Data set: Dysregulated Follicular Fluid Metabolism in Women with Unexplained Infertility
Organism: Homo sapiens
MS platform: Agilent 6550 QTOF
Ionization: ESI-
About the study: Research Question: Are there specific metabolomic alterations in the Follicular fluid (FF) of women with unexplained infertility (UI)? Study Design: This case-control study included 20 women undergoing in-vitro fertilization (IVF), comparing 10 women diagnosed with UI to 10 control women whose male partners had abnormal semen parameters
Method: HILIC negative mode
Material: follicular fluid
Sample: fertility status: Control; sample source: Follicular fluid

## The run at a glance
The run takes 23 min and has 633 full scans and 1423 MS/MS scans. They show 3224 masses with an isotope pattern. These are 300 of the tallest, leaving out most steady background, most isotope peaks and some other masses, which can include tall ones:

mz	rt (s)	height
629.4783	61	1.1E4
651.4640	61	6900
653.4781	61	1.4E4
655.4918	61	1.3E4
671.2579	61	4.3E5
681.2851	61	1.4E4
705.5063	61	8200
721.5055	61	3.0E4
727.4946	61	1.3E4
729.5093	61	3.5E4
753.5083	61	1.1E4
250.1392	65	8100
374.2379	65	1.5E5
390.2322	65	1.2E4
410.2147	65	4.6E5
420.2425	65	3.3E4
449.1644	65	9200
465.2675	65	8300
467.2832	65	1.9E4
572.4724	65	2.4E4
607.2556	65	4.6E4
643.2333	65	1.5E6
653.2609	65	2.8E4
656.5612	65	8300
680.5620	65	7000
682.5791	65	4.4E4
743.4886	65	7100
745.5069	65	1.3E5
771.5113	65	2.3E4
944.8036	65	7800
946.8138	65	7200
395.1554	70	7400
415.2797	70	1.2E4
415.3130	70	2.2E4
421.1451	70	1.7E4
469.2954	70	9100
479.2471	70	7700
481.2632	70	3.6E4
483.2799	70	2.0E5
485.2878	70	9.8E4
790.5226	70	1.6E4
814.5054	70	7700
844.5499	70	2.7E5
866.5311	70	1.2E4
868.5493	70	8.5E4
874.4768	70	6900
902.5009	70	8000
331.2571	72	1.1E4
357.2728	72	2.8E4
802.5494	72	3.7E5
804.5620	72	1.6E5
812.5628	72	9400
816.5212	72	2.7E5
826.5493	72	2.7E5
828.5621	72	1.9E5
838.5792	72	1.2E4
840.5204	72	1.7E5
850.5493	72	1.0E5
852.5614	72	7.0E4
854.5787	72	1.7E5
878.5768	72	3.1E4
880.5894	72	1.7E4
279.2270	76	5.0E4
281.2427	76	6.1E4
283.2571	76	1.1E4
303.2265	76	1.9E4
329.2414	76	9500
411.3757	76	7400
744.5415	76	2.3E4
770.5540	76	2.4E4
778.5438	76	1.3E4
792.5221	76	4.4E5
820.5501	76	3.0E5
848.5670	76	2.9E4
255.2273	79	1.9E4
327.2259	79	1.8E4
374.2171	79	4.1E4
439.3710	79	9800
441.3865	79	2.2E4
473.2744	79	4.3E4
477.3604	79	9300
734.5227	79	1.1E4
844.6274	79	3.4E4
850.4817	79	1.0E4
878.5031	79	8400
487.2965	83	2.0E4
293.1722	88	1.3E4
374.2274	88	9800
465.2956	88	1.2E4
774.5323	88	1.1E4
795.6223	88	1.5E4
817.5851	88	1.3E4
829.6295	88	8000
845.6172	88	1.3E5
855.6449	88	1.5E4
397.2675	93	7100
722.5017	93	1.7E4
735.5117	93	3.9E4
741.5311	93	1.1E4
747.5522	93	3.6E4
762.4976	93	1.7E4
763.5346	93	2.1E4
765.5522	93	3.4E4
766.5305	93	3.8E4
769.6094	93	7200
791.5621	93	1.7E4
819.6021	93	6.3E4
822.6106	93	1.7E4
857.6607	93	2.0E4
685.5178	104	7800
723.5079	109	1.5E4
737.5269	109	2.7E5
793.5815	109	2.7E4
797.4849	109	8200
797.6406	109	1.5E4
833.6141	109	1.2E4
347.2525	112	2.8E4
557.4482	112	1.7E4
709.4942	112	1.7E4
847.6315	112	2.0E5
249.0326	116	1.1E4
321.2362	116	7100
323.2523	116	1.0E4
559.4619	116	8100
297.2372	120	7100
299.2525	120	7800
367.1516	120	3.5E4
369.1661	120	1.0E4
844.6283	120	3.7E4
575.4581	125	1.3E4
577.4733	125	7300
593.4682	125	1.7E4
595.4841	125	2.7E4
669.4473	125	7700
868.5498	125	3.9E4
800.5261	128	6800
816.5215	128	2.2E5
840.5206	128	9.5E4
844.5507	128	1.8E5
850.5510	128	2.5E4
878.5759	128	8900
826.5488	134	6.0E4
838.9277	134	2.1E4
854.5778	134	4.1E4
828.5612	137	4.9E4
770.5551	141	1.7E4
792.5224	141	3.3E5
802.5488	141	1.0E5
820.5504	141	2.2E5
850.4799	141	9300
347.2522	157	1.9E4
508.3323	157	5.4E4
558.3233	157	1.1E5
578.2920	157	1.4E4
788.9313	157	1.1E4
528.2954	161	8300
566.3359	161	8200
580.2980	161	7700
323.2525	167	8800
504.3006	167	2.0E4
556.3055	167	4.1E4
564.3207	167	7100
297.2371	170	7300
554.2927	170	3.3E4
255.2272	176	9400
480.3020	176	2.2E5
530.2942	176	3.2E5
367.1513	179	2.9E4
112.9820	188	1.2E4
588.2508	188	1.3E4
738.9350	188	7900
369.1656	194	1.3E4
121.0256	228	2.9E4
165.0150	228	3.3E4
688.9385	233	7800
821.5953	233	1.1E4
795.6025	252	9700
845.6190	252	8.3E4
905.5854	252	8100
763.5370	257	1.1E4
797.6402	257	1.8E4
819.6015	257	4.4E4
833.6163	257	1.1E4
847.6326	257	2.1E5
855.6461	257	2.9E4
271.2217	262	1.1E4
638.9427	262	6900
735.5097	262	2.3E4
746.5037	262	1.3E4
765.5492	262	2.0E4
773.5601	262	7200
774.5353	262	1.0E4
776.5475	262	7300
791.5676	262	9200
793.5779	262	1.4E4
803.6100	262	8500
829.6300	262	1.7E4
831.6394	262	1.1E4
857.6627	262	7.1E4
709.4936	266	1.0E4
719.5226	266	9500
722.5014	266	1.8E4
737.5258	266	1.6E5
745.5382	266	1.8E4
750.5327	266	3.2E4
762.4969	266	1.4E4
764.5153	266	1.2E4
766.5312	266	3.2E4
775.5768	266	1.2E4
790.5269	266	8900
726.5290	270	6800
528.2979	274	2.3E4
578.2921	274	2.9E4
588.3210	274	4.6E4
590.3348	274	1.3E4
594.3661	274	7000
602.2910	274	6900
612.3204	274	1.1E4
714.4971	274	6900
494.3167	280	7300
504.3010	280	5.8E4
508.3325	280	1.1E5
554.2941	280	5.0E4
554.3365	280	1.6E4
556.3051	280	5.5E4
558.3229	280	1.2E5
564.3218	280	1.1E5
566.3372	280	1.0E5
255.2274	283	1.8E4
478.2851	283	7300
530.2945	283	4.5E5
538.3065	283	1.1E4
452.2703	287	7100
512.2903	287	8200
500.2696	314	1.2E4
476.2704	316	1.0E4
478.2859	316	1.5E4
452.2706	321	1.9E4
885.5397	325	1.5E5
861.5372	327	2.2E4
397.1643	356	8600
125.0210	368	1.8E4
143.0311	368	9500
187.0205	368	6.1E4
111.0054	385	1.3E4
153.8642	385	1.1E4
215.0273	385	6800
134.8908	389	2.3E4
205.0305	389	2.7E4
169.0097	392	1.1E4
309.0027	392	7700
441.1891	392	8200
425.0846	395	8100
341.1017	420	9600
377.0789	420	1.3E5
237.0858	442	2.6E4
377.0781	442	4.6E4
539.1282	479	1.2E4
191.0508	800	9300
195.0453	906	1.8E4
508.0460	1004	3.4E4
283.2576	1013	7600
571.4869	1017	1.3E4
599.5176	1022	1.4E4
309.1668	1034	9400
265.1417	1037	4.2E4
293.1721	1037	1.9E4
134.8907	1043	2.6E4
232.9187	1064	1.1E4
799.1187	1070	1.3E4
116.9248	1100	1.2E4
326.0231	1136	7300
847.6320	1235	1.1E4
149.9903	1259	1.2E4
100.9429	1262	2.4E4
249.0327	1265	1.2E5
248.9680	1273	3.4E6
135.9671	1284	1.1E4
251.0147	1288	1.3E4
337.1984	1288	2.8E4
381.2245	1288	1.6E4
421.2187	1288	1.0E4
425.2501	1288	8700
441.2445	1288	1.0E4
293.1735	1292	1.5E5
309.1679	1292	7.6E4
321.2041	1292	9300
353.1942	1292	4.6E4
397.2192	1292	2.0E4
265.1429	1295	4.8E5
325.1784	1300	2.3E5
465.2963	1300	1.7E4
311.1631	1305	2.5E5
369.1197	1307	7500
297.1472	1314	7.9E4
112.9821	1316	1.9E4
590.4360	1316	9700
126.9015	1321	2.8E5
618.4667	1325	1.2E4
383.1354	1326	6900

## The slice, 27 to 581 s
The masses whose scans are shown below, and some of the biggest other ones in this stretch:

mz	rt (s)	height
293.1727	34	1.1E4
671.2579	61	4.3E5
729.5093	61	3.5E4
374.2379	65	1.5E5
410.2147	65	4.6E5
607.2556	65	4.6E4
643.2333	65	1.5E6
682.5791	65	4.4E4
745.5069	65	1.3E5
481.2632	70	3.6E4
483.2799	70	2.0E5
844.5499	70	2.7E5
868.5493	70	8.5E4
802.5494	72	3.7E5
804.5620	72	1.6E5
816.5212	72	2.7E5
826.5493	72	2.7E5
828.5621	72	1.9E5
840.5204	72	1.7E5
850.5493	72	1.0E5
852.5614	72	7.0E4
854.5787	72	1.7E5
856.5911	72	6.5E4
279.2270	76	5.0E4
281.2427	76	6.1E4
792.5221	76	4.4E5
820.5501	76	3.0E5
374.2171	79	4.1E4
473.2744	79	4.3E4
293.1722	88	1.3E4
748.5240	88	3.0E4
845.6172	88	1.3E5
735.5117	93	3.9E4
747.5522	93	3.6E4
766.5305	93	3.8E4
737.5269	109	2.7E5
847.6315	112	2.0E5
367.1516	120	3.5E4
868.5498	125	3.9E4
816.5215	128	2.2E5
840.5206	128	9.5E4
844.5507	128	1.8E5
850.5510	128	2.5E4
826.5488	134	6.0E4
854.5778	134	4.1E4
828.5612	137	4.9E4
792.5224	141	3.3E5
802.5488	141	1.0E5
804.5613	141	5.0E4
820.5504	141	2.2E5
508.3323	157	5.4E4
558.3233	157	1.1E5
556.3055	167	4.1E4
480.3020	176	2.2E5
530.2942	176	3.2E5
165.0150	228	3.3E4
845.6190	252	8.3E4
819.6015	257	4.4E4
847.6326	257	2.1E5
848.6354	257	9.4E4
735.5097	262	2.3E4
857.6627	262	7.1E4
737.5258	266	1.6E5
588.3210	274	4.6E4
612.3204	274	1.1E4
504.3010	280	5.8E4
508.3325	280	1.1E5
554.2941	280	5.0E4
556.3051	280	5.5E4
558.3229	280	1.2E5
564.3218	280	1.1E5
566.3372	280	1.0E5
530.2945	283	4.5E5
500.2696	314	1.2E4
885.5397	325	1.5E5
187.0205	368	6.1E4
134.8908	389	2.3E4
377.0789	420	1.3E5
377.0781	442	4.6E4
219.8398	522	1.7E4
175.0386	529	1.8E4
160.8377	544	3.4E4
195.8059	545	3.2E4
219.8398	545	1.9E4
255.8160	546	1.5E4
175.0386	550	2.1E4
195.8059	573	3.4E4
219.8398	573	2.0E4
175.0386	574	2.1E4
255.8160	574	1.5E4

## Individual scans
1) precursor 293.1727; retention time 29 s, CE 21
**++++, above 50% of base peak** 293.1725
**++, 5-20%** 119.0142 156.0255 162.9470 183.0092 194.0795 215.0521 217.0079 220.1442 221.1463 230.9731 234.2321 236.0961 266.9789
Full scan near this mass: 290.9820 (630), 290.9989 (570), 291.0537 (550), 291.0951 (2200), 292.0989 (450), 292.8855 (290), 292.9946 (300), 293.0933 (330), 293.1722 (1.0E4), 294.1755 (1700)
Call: Tentative composition C17H25O4-. This scan alone may not settle the call.

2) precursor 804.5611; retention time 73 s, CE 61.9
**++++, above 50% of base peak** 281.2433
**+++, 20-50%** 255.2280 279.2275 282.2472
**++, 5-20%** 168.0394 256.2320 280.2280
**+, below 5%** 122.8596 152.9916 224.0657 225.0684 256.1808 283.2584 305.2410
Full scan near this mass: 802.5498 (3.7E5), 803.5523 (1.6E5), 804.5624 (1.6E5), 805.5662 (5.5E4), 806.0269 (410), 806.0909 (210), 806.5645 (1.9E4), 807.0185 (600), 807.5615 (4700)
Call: Ion formula C43H81NO10P-; adduct and structure open. What was isolated is the M+2 isotope of that ion.

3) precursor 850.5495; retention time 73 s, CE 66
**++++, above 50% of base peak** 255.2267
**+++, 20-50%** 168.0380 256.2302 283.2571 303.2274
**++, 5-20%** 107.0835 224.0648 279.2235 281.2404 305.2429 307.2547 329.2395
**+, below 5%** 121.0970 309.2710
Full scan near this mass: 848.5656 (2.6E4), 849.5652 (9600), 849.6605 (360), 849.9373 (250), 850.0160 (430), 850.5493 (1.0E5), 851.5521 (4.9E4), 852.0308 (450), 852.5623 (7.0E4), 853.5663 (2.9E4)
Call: Tentative composition C47H81NO10P-.

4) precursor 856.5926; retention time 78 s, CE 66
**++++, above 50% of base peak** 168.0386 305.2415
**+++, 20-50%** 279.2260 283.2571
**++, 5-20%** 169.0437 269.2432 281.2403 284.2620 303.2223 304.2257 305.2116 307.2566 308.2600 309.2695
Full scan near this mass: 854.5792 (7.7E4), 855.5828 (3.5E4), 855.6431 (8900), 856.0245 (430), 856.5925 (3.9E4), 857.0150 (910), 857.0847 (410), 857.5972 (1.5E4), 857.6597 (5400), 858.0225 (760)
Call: Tentative composition C47H85NO10P-. What was isolated is the M+2 isotope of that ion.

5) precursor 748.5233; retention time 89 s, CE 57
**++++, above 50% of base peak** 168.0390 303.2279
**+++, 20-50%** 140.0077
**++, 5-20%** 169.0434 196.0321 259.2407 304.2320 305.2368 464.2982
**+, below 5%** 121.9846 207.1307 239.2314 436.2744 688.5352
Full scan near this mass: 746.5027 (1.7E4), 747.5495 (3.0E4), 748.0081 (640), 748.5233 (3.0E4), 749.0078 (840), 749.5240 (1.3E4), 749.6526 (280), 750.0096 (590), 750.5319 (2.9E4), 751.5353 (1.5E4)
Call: Tentative composition C43H75NO7P-.

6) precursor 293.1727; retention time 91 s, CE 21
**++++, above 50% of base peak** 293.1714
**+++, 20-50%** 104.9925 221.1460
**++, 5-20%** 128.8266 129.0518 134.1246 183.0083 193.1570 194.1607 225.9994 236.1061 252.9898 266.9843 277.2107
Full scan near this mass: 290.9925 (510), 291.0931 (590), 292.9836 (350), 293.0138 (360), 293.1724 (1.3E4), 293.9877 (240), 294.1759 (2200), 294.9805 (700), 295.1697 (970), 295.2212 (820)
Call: Ion formula C17H25O4-; adduct and structure open. This scan alone may not settle the call.

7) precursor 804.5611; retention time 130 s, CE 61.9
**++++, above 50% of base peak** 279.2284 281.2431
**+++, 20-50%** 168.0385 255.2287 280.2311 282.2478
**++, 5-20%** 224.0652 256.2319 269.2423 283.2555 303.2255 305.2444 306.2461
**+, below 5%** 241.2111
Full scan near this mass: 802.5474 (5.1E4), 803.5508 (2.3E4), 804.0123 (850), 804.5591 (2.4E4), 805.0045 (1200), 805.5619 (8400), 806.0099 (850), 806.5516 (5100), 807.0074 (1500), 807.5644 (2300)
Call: Ion formula C43H81NO10P-; adduct and structure open. What was isolated is the M+2 isotope of that ion.

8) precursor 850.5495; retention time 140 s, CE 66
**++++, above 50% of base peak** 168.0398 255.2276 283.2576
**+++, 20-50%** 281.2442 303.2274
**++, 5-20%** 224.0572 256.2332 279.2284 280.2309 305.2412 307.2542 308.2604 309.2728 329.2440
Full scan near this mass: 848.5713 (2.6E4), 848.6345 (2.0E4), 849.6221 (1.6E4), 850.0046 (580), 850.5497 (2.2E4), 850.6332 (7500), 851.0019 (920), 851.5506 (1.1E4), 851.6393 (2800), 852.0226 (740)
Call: Tentative composition C47H81NO10P-.

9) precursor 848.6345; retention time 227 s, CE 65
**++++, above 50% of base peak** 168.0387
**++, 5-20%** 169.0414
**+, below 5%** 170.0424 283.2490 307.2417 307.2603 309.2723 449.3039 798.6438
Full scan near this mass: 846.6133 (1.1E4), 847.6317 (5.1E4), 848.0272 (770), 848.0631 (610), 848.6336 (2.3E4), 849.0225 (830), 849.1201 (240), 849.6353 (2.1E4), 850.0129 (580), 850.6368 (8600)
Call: Tentative composition C46H91NO10P-. Some main peaks are unassigned, so the spectrum may be mixed.

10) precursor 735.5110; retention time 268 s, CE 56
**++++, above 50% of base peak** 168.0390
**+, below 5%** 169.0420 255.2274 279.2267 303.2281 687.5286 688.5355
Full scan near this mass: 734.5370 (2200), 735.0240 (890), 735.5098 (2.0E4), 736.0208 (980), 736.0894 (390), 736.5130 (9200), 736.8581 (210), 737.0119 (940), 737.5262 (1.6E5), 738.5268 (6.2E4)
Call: Tentative composition C39H77ClN2O6P-.

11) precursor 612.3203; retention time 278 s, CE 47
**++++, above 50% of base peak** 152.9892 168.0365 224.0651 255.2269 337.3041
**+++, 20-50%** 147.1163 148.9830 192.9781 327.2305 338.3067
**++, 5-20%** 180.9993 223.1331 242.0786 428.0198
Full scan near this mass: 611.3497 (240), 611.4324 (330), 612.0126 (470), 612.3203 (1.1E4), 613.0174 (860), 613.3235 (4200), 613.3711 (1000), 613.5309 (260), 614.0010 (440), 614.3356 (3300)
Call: Small ions: 147.1163 C11H15-. No confident formula. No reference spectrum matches.

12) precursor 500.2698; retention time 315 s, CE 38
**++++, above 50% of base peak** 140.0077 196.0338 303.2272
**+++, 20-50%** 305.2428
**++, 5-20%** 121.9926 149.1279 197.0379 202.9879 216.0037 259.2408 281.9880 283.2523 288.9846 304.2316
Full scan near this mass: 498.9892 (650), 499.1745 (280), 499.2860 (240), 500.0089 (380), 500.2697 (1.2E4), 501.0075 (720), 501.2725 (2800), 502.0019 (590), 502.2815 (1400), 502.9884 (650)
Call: Tentative composition C23H44NNaO7P-. This ion alone may not settle the call. (p = 0.59).
Peak formulas, by exact mass: 196.0338 = C3H12NNaO5P-; 259.2408 = C19H31-; 303.2272 = C18H32NaO2- (C5H12NO5P lost); 305.2428 = C18H34NaO2- (C5H10NO5P lost)

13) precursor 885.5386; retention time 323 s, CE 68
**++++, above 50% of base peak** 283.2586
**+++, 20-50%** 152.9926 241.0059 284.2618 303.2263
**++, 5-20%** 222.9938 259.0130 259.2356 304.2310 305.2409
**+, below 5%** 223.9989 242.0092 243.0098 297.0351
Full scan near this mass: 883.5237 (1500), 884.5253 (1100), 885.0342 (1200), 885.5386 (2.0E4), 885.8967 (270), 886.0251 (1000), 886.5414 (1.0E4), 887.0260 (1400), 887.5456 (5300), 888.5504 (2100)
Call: Ion formula C47H82O13P-; adduct and structure open.

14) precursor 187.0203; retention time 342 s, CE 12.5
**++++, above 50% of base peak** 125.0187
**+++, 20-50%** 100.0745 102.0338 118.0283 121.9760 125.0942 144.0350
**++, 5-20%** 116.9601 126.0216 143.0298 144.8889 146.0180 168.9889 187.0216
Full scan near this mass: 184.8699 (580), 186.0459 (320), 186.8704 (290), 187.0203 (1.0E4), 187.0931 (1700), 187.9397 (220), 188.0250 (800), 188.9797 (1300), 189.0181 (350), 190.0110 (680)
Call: Losses from the precursor: CO2 to 143.0298. No confident formula. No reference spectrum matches.

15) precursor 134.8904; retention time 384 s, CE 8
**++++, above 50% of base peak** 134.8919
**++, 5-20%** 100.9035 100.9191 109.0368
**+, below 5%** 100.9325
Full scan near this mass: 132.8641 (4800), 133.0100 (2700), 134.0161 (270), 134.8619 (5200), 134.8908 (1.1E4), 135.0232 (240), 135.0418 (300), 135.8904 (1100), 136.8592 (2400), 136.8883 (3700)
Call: Likely inorganic or metal-containing ion. This scan alone may not settle the call. (p = 0.75)

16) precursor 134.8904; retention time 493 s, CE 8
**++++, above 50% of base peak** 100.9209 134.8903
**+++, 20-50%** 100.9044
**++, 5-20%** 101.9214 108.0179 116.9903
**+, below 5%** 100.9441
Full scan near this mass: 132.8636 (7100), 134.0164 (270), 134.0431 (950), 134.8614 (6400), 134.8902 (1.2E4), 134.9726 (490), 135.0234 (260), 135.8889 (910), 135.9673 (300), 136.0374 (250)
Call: Likely inorganic or metal-containing ion. (p = 0.80)

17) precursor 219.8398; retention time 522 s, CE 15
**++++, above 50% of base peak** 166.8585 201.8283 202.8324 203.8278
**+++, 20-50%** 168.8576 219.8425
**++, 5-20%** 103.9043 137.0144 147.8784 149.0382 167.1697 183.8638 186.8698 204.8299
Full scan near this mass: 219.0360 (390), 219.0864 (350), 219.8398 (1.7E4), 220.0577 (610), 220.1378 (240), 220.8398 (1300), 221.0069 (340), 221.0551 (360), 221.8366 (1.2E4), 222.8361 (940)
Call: Likely inorganic or metal-containing ion. (p = 0.80)

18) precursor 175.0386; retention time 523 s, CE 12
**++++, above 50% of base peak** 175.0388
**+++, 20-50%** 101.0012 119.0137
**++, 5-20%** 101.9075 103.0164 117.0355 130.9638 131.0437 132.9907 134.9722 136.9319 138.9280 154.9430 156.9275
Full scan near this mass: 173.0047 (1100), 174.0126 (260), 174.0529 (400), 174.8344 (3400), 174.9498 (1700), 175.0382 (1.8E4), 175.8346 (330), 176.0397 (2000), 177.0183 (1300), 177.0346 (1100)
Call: Tentative composition C10H7O3-.

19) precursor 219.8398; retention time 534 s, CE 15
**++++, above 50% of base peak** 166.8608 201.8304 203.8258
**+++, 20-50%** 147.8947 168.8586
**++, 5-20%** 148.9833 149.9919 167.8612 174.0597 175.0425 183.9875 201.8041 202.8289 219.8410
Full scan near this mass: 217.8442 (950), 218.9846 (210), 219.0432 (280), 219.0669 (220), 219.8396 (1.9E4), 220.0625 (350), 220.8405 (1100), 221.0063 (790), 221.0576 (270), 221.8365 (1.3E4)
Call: Likely inorganic or metal-containing ion. (p = 0.80)

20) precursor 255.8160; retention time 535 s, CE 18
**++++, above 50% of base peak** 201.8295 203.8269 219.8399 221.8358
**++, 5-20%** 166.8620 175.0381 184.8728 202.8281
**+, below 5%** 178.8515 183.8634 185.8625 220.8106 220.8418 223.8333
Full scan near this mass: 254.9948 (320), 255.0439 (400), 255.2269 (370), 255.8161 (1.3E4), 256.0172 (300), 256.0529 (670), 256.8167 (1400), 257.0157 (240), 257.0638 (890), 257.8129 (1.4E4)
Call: Likely inorganic or metal-containing ion. (p = 0.80)

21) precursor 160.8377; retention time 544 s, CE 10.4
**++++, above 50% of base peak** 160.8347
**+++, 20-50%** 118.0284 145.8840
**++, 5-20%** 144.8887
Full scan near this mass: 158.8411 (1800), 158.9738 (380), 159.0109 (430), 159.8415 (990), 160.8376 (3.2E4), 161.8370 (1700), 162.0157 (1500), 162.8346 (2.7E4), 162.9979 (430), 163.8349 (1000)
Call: Likely inorganic or metal-containing ion. (p = 0.80)

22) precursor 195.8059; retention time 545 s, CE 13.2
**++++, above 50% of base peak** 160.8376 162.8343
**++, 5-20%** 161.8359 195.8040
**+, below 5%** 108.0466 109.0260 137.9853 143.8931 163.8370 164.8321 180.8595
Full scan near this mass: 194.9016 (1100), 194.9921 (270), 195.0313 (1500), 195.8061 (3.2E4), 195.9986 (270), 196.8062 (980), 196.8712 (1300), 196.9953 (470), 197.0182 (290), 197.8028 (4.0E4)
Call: Likely inorganic or metal-containing ion. (p = 0.80)

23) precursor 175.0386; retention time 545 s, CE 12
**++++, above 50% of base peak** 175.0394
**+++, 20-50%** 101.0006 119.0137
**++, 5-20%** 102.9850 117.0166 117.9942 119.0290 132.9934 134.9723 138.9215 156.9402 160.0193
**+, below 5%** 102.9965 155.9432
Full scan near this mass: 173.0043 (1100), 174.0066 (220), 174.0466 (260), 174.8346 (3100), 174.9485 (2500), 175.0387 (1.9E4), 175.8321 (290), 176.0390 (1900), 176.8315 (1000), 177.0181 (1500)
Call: Tentative composition C10H7O3-.

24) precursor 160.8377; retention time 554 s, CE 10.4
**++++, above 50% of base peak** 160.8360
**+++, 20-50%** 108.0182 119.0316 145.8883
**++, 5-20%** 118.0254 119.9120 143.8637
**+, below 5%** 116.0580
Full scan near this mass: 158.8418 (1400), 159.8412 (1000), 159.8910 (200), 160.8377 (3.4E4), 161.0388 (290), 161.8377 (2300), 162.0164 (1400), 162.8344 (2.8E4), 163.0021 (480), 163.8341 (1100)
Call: Likely inorganic or metal-containing ion. This scan alone may not settle the call. (p = 0.75)

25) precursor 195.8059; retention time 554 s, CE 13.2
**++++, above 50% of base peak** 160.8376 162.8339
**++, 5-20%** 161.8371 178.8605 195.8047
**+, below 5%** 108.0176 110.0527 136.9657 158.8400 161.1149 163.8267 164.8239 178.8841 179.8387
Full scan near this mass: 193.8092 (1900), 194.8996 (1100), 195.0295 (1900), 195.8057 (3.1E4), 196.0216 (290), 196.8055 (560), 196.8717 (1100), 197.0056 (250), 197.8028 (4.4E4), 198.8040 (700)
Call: Likely inorganic or metal-containing ion. (p = 0.80)

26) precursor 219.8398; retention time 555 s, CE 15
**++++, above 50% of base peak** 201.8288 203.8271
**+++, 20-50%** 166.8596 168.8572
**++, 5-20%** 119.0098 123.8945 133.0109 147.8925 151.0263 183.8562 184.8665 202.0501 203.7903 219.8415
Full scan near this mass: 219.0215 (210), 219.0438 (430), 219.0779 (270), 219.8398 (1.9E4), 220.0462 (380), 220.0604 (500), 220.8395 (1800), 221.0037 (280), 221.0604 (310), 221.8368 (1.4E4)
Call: Likely inorganic or metal-containing ion. (p = 0.80)

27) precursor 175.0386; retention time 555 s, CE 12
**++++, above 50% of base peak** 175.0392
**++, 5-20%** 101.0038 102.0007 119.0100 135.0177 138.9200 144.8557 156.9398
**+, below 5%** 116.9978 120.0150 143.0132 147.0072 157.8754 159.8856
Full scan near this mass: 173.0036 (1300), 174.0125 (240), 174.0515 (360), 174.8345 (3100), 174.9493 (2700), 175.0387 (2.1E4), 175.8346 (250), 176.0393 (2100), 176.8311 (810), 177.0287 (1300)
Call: Tentative composition C10H7O3-. This scan alone may not settle the call.

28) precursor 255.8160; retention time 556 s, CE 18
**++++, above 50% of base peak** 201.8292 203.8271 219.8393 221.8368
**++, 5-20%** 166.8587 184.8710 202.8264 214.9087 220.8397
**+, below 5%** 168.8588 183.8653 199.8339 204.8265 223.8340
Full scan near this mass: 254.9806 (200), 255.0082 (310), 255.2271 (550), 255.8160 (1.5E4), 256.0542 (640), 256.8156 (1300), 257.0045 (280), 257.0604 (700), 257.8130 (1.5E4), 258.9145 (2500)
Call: Likely inorganic or metal-containing ion. (p = 0.80)

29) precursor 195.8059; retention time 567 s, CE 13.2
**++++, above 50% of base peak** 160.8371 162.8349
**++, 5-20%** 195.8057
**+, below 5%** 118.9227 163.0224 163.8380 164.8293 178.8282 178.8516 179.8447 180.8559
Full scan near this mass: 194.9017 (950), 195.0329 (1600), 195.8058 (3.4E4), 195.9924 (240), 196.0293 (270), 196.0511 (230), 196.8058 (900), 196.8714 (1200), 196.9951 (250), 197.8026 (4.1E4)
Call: Likely inorganic or metal-containing ion. (p = 0.80)

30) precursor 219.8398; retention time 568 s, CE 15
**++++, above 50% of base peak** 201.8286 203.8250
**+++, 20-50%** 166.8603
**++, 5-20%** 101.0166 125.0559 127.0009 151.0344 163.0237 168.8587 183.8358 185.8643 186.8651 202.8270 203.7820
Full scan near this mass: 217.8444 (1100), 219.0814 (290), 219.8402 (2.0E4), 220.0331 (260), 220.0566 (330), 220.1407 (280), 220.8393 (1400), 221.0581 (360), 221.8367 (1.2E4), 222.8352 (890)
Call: Likely inorganic or metal-containing ion. (p = 0.80)

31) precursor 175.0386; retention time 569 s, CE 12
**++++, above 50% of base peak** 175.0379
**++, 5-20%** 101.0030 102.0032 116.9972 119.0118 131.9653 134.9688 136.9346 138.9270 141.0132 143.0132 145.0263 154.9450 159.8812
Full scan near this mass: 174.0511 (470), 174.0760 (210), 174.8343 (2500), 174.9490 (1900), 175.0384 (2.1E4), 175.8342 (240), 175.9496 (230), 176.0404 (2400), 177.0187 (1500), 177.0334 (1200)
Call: Tentative composition C10H7O3-.

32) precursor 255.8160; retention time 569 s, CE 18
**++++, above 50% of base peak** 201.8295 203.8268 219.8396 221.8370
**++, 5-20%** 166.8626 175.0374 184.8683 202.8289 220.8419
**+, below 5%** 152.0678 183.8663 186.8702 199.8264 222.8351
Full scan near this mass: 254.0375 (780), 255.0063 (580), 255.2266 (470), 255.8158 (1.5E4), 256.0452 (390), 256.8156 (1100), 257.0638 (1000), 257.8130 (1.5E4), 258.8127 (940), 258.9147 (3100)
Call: Likely inorganic or metal-containing ion. (p = 0.80)

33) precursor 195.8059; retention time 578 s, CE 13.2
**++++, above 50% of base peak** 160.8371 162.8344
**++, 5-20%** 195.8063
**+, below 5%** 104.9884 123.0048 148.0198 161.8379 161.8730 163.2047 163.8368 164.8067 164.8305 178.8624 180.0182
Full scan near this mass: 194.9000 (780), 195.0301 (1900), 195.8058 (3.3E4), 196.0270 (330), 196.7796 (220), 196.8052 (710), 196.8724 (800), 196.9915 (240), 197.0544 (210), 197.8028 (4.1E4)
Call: Likely inorganic or metal-containing ion. (p = 0.80)

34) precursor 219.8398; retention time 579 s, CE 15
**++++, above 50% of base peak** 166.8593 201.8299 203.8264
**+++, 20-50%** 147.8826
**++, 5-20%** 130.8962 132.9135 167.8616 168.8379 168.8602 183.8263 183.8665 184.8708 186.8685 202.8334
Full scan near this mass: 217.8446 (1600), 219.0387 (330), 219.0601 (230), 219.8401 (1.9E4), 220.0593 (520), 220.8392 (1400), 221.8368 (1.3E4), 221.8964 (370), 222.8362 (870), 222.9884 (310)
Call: Likely inorganic or metal-containing ion. (p = 0.80)

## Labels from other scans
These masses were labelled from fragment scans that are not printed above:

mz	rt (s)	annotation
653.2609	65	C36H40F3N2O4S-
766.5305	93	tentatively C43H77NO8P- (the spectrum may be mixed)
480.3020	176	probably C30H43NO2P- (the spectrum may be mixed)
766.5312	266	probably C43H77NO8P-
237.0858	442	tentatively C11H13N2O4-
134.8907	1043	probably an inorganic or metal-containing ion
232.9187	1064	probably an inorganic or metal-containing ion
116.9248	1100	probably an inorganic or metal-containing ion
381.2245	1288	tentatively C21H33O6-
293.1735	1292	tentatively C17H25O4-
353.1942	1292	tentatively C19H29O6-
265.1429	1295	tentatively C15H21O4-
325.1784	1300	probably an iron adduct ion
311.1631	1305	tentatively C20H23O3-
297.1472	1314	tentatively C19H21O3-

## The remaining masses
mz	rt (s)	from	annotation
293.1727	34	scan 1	tentatively C17H25O4-
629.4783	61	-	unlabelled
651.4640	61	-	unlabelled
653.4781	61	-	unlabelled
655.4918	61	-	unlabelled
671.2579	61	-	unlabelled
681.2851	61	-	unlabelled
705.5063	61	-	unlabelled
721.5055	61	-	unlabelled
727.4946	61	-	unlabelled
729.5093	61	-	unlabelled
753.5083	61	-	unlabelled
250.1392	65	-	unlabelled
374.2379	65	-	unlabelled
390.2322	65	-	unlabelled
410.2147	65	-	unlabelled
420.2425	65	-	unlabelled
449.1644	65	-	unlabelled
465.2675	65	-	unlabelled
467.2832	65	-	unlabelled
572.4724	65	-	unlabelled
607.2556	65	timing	probably [M-H]- of the molecule that gives 653.2609 (C35H39F3N2O2S)
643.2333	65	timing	probably [M+Cl]- of the molecule that gives 653.2609 (C35H39F3N2O2S)
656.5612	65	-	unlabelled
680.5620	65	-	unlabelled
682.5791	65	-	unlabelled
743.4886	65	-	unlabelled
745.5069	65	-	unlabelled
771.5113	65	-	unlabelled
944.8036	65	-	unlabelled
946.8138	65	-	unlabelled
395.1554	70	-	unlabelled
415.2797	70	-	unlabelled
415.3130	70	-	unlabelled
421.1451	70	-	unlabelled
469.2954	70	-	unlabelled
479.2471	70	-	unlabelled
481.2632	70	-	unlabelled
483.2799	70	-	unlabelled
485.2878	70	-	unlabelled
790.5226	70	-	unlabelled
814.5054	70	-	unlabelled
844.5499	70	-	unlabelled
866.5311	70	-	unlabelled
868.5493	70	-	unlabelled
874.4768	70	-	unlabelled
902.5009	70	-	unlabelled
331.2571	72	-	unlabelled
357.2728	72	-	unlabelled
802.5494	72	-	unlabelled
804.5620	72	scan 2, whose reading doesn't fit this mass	unlabelled
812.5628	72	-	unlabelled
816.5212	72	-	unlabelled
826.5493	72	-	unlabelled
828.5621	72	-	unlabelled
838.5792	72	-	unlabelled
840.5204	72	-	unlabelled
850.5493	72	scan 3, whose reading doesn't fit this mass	unlabelled
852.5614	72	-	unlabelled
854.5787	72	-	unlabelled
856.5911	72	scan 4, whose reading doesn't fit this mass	unlabelled
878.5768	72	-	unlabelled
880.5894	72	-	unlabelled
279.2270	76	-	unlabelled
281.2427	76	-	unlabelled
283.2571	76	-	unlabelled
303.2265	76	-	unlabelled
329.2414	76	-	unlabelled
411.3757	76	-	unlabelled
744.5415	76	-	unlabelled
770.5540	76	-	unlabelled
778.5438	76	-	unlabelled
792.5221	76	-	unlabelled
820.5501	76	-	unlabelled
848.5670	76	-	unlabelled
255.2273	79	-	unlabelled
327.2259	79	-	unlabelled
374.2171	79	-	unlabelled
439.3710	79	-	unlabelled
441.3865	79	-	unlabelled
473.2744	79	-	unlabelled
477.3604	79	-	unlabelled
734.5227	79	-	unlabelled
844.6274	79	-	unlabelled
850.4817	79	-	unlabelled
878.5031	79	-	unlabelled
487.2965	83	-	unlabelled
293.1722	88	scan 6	probably C17H25O4-
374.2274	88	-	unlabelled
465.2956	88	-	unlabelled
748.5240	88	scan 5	tentatively C43H75NO7P-
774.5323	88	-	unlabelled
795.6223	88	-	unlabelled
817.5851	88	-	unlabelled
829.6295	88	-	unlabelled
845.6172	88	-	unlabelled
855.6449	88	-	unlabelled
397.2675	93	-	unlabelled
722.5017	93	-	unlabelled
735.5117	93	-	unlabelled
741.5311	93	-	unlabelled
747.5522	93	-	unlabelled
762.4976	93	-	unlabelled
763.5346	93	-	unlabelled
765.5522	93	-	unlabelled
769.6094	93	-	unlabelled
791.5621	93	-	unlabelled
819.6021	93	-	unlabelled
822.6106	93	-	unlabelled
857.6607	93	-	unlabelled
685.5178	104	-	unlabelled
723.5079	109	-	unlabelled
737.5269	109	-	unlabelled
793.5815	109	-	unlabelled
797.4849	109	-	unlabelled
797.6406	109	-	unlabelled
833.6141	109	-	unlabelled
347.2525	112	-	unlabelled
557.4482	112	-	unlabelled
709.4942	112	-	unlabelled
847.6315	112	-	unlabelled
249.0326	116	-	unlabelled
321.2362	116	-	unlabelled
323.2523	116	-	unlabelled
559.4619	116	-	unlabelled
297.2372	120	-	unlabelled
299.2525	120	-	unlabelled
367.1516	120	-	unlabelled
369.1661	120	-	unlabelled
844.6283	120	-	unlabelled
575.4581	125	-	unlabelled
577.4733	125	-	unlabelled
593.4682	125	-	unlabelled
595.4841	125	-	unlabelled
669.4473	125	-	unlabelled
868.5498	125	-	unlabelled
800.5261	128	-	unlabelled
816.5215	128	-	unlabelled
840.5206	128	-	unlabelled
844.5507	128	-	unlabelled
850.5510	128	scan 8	tentatively C47H81NO10P-
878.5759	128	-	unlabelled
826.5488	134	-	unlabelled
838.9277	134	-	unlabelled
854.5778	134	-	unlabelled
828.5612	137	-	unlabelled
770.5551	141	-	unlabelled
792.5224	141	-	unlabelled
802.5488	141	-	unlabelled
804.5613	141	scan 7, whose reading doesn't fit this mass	unlabelled
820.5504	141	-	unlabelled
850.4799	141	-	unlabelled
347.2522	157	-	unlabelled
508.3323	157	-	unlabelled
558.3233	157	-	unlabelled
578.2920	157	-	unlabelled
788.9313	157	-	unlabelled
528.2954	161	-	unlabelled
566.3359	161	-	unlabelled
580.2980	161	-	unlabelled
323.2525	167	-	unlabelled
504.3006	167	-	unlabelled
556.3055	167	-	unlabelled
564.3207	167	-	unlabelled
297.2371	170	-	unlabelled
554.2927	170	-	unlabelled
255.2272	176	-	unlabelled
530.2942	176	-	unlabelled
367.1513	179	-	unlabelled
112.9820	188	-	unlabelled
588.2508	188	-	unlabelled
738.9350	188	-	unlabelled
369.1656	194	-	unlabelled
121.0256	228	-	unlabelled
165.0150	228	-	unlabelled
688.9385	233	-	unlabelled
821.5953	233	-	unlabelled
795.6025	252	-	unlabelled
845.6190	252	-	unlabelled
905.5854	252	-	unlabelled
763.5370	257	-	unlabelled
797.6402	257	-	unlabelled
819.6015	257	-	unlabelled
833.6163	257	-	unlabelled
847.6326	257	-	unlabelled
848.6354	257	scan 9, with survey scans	probably an isotope peak of 847.6326, and not the ion that its scan alone suggests
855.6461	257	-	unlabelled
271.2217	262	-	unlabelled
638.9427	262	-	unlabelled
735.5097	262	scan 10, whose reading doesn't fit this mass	unlabelled
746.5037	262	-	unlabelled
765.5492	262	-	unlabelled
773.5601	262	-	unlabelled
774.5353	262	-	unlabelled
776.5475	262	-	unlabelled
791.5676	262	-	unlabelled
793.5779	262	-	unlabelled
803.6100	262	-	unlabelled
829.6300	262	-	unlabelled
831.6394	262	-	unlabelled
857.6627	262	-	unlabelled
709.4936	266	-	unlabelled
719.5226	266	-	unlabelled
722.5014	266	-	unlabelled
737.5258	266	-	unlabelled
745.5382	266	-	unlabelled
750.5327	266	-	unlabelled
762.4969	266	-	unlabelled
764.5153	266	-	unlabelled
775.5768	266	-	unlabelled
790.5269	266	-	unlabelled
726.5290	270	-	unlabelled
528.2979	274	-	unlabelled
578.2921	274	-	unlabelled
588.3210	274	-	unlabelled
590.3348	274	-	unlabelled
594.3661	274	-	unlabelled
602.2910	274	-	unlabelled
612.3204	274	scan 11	unlabelled
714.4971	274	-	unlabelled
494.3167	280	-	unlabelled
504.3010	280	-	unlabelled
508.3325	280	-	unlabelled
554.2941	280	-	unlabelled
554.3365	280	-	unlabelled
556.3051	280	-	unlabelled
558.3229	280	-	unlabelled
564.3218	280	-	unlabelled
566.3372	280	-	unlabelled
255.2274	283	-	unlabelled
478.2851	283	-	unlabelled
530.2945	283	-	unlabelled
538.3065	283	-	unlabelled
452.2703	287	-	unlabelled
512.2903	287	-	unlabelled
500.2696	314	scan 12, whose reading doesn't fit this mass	unlabelled
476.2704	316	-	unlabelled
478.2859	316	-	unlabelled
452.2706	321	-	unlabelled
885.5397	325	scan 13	probably C47H82O13P-
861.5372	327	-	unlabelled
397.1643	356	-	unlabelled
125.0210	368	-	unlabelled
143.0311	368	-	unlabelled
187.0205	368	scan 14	unlabelled
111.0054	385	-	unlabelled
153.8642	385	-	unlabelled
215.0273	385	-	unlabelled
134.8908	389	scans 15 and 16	probably an inorganic or metal-containing ion
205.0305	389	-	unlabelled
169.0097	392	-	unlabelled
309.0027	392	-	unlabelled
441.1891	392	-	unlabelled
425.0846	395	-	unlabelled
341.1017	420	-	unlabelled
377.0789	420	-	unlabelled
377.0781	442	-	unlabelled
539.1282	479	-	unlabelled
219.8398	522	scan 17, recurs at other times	probably an inorganic or metal-containing ion (perhaps background, or a peak's tail)
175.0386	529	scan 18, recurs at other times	tentatively C10H7O3- (perhaps background, or a peak's tail)
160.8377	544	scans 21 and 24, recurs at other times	probably an inorganic or metal-containing ion (perhaps background, or a peak's tail)
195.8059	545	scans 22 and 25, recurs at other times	probably an inorganic or metal-containing ion (perhaps background, or a peak's tail)
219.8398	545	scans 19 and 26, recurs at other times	probably an inorganic or metal-containing ion (perhaps background, or a peak's tail)
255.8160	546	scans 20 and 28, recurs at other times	probably an inorganic or metal-containing ion (perhaps background, or a peak's tail)
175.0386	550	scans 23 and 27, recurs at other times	tentatively C10H7O3- (perhaps background, or a peak's tail)
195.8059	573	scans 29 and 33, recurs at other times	probably an inorganic or metal-containing ion (perhaps background, or a peak's tail)
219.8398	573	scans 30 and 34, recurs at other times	probably an inorganic or metal-containing ion (perhaps background, or a peak's tail)
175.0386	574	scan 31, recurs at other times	tentatively C10H7O3- (perhaps background, or a peak's tail)
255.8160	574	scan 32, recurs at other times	probably an inorganic or metal-containing ion (perhaps background, or a peak's tail)
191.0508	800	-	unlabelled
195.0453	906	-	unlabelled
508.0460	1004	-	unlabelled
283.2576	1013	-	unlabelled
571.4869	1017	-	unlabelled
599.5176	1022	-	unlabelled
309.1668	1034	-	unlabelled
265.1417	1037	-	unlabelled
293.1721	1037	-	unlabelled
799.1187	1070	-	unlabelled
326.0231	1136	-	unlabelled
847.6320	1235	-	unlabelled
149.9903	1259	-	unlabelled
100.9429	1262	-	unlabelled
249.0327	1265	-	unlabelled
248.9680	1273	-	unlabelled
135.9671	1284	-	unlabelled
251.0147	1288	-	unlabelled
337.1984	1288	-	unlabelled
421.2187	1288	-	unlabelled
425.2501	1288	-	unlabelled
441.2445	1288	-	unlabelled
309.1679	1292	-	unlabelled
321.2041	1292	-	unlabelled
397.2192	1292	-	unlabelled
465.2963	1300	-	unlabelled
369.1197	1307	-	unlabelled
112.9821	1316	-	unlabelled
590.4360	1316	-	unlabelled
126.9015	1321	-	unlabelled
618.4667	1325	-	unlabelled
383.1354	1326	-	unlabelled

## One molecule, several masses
- At 65 s, 3 masses probably come from one molecule, C35H39F3N2O2S: 653.2609 [M+HCOO]-, 607.2556 [M-H]- and 643.2333 [M+Cl]-.